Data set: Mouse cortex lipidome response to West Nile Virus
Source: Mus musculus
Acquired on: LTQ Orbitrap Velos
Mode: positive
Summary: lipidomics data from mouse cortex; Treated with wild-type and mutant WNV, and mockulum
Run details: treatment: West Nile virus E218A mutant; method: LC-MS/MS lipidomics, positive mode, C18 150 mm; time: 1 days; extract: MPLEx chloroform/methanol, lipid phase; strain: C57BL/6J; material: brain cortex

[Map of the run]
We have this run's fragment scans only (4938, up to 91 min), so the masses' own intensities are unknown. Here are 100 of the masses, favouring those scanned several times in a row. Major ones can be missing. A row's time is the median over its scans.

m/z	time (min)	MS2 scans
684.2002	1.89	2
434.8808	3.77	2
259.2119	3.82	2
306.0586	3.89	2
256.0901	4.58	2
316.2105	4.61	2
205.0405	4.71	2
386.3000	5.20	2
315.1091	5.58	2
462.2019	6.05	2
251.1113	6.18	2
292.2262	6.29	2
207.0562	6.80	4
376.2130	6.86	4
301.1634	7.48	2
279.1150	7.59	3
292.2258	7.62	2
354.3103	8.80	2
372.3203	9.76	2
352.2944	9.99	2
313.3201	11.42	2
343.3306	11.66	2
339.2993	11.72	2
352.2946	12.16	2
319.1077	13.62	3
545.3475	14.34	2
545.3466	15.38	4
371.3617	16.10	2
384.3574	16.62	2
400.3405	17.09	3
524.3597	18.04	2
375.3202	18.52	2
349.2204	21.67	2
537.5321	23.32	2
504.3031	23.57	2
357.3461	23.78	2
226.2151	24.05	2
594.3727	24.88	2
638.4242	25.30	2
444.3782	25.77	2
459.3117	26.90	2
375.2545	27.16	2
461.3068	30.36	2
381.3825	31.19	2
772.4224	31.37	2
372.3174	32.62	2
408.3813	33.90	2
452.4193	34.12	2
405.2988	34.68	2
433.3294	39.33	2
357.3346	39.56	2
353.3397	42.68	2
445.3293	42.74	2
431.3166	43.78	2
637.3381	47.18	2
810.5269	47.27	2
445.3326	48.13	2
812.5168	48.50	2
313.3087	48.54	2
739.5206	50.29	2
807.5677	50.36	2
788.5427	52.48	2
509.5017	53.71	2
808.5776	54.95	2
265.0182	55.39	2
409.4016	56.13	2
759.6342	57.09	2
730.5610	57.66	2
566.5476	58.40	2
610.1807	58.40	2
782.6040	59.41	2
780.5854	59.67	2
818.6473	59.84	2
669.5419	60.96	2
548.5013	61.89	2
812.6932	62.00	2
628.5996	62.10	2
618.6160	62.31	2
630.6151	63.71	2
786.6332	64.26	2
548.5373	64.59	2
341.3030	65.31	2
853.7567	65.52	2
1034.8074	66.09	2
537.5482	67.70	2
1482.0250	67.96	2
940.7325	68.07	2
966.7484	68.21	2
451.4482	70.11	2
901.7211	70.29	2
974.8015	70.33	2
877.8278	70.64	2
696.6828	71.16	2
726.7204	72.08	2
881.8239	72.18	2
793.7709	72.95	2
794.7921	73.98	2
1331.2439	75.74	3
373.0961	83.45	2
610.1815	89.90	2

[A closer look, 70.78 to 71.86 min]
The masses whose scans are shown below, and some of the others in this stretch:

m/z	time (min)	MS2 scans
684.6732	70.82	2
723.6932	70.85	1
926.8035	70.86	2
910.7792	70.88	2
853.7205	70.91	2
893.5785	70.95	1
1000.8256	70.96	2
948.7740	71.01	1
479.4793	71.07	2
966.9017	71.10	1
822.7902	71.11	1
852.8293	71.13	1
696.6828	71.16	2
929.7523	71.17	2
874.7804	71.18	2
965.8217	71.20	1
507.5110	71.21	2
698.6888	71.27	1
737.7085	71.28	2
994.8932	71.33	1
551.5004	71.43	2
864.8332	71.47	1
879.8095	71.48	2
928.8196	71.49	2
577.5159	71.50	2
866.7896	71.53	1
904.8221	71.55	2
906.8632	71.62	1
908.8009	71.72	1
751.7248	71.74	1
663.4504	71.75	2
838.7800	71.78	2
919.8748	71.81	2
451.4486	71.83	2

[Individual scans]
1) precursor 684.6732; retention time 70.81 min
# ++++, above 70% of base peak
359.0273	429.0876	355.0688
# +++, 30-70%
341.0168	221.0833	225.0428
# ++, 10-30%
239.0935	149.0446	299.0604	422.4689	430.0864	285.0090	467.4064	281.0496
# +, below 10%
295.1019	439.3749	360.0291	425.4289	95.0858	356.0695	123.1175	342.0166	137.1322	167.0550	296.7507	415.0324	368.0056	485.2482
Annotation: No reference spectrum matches. Formula: undetermined. Fragments with one fitting formula: 137.1322 C10H17+, 95.0858 C7H11+.

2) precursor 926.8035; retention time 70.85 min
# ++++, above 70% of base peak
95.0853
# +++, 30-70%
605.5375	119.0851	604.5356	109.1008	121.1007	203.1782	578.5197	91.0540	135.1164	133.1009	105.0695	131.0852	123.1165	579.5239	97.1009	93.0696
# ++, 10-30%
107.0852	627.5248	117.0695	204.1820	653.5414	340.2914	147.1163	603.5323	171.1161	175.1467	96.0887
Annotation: Ion formula C59H106NO6+; adduct and structure open. Confidence 0.91. Likely class: Glycerolipids. The selected precursor is its M+2 isotope peak.

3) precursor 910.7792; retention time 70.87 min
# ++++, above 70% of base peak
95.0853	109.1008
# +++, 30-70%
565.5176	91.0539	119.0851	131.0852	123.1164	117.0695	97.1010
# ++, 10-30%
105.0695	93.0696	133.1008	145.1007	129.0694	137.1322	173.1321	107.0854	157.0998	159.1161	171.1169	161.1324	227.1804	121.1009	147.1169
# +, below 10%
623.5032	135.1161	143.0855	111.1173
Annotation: C58H104NO6+; most likely C58H100O6 as [M+NH4]+. No structure assigned. Confidence 0.94. Likely class: Glycerolipids.
Peak formulas, by exact mass:
  91.0539: C7H7+
  93.0696: C7H9+
  95.0853: C7H11+
  97.1010: C7H13+
  105.0695: C8H9+
  107.0854: C8H11+
  109.1008: C8H13+
  111.1173: C8H15+
  117.0695: C9H9+
  119.0851: C9H11+
  121.1009: C9H13+
  123.1164: C9H15+
  129.0694: C10H9+
  131.0852: C10H11+
  133.1008: C10H13+
  135.1161: C10H15+
  137.1322: C10H17+
  143.0855: C11H11+
  145.1007: C11H13+
  147.1169: C11H15+
  159.1161: C12H15+
  161.1324: C12H17+
  171.1169: C13H15+
  173.1321: C13H17+
  565.5176: C36H69O4+
  623.5032: C41H67O4+

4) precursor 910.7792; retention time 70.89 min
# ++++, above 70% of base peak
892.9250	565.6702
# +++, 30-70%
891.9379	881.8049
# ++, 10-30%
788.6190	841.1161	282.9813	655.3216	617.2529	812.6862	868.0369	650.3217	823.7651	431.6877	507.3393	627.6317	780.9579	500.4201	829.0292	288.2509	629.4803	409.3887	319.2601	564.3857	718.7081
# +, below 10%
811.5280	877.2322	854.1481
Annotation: Tentative composition C58H104NO6+.

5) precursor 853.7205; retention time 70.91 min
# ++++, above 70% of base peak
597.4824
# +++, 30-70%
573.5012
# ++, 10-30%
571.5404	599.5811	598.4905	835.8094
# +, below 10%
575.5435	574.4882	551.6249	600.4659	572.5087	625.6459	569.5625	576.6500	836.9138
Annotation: C53H98NaO6+; most likely C53H98O6 as [M+Na]+. No structure assigned. Confidence 0.89. Likely class: Glycerolipids. A better scan would help confirm this.
Peak formulas, by exact mass:
  571.5404: C37H72NaO2+
  597.4824: C37H66NaO4+
  598.4905: C37H67NaO4+•

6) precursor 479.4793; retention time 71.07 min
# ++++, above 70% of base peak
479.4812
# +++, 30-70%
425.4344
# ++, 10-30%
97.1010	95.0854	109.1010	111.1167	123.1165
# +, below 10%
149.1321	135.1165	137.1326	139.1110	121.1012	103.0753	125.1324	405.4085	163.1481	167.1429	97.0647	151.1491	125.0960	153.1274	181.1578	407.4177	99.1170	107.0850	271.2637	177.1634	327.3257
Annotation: Tentative composition C32H63O2+. Confidence 0.58.
Peak formulas, by exact mass:
  95.0854: C7H11+
  97.0647: C6H9O+
  97.1010: C7H13+
  103.0753: C5H11O2+
  109.1010: C8H13+
  111.1167: C8H15+
  121.1012: C9H13+
  123.1165: C9H15+
  125.0960: C8H13O+
  125.1324: C9H17+
  135.1165: C10H15+
  137.1326: C10H17+
  139.1110: C9H15O+
  149.1321: C11H17+
  153.1274: C10H17O+
  163.1481: C12H19+
  167.1429: C11H19O+
  181.1578: C12H21O+
  405.4085: C28H53O+ (loss of C4H10O)
  425.4344: C28H57O2+ (loss of C4H6)
  479.4812: precursor

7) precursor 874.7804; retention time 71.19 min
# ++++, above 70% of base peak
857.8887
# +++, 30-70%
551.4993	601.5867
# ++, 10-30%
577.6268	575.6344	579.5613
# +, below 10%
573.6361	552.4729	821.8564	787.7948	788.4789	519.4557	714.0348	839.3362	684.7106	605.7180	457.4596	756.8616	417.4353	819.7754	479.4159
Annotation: Tentative composition C55H104NO6+.

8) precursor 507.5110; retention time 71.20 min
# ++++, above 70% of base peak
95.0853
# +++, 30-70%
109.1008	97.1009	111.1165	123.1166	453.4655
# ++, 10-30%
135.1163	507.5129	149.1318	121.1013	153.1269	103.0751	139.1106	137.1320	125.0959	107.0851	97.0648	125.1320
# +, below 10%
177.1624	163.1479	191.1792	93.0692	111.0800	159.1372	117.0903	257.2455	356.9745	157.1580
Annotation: Tentative composition C34H67O2+. Confidence 0.52.
Peak formulas, by exact mass:
  93.0692: C7H9+
  95.0853: C7H11+
  97.0648: C6H9O+
  97.1009: C7H13+
  103.0751: C5H11O2+
  107.0851: C8H11+
  109.1008: C8H13+
  111.0800: C7H11O+
  111.1165: C8H15+
  117.0903: C6H13O2+
  121.1013: C9H13+
  123.1166: C9H15+
  125.0959: C8H13O+
  125.1320: C9H17+
  135.1163: C10H15+
  137.1320: C10H17+
  139.1106: C9H15O+
  149.1318: C11H17+
  153.1269: C10H17O+
  157.1580: C10H21O+
  159.1372: C9H19O2+
  163.1479: C12H19+
  177.1624: C13H21+
  191.1792: C14H23+
  453.4655: C30H61O2+ (loss of C4H6)
  507.5129: precursor

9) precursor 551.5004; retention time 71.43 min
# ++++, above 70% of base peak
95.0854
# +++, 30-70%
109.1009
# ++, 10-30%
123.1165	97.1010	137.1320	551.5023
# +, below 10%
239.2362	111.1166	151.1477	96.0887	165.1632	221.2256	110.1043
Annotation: Ion formula C35H67O4+; adduct and structure open. Confidence 1.00. Likely class: Glycerolipids.
Peak formulas, by exact mass:
  95.0854: C7H11+
  97.1010: C7H13+
  109.1009: C8H13+
  111.1166: C8H15+
  123.1165: C9H15+
  137.1320: C10H17+
  151.1477: C11H19+
  239.2362: C16H31O+
  551.5023: precursor

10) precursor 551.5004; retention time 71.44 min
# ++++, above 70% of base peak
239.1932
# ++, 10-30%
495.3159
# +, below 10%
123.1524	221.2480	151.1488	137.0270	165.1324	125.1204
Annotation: Ion formula C35H67O4+; adduct and structure open. A better scan would help confirm this.

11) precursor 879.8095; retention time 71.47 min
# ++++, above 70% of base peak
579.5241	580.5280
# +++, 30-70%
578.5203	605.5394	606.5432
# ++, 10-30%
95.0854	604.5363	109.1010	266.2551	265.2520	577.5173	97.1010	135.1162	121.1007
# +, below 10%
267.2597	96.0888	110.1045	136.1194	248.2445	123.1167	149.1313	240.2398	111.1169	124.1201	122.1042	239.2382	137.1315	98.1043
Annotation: Tentative composition C54H107N2O6+. A better scan would help confirm this. Confidence 0.75.
Peak formulas, by exact mass:
  95.0854: C7H11+
  97.1010: C7H13+
  109.1010: C8H13+
  111.1169: C8H15+
  121.1007: C9H13+
  123.1167: C9H15+
  135.1162: C10H15+
  137.1315: C10H17+
  149.1313: C11H17+
  265.2520: C18H33O+
  577.5173: C37H69O4+
  580.5280: C36H70NO4+
  605.5394: C38H71NO4+•
  606.5432: C38H72NO4+

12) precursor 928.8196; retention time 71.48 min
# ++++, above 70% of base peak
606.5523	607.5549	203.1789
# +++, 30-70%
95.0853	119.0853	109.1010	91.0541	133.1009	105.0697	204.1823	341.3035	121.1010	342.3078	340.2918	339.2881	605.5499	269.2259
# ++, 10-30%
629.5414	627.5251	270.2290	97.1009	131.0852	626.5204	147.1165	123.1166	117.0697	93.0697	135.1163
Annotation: Tentative composition C59H108NO6+. The selected precursor is its M+2 isotope peak. Confidence 0.67.

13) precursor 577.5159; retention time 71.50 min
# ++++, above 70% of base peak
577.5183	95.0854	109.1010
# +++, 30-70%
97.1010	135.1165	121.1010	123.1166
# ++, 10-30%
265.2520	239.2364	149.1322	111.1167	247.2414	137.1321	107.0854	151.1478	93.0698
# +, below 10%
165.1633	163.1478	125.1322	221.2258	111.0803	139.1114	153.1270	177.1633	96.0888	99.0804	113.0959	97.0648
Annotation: Ion formula C37H69O4+; adduct and structure open. Confidence 1.00. Likely class: Glycerolipids.
Peak formulas, by exact mass:
  93.0698: C7H9+
  95.0854: C7H11+
  97.1010: C7H13+
  107.0854: C8H11+
  109.1010: C8H13+
  111.1167: C8H15+
  121.1010: C9H13+
  123.1166: C9H15+
  125.1322: C9H17+
  135.1165: C10H15+
  137.1321: C10H17+
  149.1322: C11H17+
  151.1478: C11H19+
  163.1478: C12H19+
  165.1633: C12H21+
  221.2258: C16H29+
  239.2364: C16H31O+
  247.2414: C18H31+
  265.2520: C18H33O+
  577.5183: precursor

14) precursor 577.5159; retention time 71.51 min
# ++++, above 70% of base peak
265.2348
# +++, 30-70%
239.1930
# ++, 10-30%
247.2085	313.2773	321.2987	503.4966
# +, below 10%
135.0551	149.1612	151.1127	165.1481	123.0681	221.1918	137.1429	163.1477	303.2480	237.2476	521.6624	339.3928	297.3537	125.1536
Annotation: Tentative composition C37H69O4+. A better scan would help confirm this.

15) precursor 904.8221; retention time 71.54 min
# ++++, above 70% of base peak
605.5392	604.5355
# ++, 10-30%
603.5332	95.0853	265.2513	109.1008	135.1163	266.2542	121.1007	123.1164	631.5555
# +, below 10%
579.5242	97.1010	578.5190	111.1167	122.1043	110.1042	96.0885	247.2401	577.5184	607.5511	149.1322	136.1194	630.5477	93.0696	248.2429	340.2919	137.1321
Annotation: Tentative composition C57H108NO6+. Confidence 0.87. Likely class: Glycerolipids. The selected precursor is its M+2 isotope peak.

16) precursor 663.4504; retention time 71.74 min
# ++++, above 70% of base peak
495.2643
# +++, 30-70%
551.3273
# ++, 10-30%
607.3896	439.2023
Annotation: Likely Tris(2,4-di-tert-butylphenyl)phosphate, CC(C)(C)c1ccc(OP(=O)(Oc2ccc(C(C)(C)C)cc2C(C)(C)C)Oc2ccc(C(C)(C)C)cc2C(C)(C)C)c(C(C)(C)C)c1 (C42H63O4P, [M+H]+). Confidence 0.80. Likely class: Organic phosphoric acids and derivatives.
Peak formulas, by exact mass:
  439.2023: C26H32O4P+
  495.2643: C30H40O4P+
  551.3273: C34H48O4P+
  607.3896: C38H56O4P+ (loss of C4H8)
Chance of each structure for C42H63O4P [M+H]+:
  Tris(2,4-di-tert-butylphenyl)phosphate, CC(C)(C)c1ccc(OP(=O)(Oc2ccc(C(C)(C)C)cc2C(C)(C)C)Oc2ccc(C(C)(C)C)cc2C(C)(C)C)c(C(C)(C)C)c1: 80%
  tris(3,5-ditert-butylphenyl) phosphate, CC(C)(C)c1cc(OP(=O)(Oc2cc(C(C)(C)C)cc(C(C)(C)C)c2)Oc2cc(C(C)(C)C)cc(C(C)(C)C)c2)cc(C(C)(C)C)c1: 4%
  none of these: 16%

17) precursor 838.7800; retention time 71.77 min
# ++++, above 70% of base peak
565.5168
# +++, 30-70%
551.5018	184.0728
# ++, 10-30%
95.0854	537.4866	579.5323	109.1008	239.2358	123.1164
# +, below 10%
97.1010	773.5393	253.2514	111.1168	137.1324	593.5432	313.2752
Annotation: [M+NH4]+ of TG 49:0, C52H100O6 (rule-based lipid annotation).
Peak formulas, by exact mass:
  95.0854: C7H11+
  97.1010: C7H13+
  109.1008: C8H13+
  111.1168: C8H15+
  123.1164: C9H15+
  239.2358: C16H31O+
  253.2514: C17H33O+
  537.4866: C34H65O4+
  551.5018: C35H67O4+
  565.5168: C36H69O4+
  579.5323: C37H71O4+

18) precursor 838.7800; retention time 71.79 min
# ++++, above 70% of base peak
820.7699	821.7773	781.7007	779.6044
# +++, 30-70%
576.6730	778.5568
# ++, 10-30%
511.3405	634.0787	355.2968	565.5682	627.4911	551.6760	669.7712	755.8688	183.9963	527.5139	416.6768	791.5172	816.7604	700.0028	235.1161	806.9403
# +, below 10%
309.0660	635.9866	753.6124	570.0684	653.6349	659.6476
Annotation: Tentative composition C52H104NO6+.

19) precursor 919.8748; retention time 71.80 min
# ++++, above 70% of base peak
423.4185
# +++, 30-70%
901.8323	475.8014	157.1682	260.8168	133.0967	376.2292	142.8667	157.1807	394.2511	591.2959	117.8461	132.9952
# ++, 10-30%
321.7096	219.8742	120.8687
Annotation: A weak lead: Cer 58:3;O4, C58H111NO5, [M+NH4]+.

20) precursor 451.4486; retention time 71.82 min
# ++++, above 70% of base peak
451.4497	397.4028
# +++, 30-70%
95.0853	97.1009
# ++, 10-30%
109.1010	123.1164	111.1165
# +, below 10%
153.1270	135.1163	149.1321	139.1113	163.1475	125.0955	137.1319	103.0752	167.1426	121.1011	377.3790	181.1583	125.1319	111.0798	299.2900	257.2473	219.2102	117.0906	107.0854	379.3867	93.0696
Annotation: Tentative composition C30H59O2+. A better scan would help confirm this. Confidence 0.81.
Peak formulas, by exact mass:
  93.0696: C7H9+
  95.0853: C7H11+
  97.1009: C7H13+
  103.0752: C5H11O2+
  107.0854: C8H11+
  109.1010: C8H13+
  111.0798: C7H11O+
  111.1165: C8H15+
  117.0906: C6H13O2+
  121.1011: C9H13+
  123.1164: C9H15+
  125.0955: C8H13O+
  125.1319: C9H17+
  135.1163: C10H15+
  137.1319: C10H17+
  139.1113: C9H15O+
  149.1321: C11H17+
  153.1270: C10H17O+
  163.1475: C12H19+
  167.1426: C11H19O+
  181.1583: C12H21O+
  219.2102: C16H27+
  257.2473: C16H33O2+
  397.4028: C26H53O2+ (loss of C4H6)
  451.4497: precursor

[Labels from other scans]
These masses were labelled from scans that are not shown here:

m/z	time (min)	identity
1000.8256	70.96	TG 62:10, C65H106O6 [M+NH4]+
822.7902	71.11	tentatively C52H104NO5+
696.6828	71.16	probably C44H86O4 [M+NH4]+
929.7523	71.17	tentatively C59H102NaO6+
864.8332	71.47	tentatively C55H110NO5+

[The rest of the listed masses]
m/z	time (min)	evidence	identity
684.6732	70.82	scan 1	unknown
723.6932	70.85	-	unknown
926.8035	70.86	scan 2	perhaps an isotope peak of C59H106NO6+
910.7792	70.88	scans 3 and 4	probably C58H100O6 [M+NH4]+
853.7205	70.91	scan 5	probably C53H98O6 [M+Na]+
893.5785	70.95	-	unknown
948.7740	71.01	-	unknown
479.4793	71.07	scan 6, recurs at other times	tentatively C32H63O2+ (perhaps background, or a peak's tail)
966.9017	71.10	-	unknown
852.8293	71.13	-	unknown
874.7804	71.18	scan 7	tentatively C55H104NO6+
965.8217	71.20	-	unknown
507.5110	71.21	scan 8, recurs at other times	tentatively C34H67O2+ (perhaps background, or a peak's tail)
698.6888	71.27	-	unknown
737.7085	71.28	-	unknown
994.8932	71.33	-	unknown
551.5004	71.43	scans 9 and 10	C35H67O4+
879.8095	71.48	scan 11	tentatively C54H107N2O6+
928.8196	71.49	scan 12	perhaps an isotope peak of C59H108NO6+
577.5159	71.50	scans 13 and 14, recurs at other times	C37H69O4+ (perhaps background, or a peak's tail)
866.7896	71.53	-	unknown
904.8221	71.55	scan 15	perhaps an isotope peak of C57H108NO6+
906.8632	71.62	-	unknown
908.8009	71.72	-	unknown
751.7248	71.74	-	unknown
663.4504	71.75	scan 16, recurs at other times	likely Tris(2,4-di-tert-butylphenyl)phosphate, C42H63O4P [M+H]+, usually a lab contaminant (perhaps background, or a peak's tail)
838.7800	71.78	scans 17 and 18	TG 49:0, C52H100O6 [M+NH4]+
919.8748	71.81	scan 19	tentatively Cer 58:3;O4, C58H111NO5 [M+NH4]+
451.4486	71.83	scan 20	tentatively C30H59O2+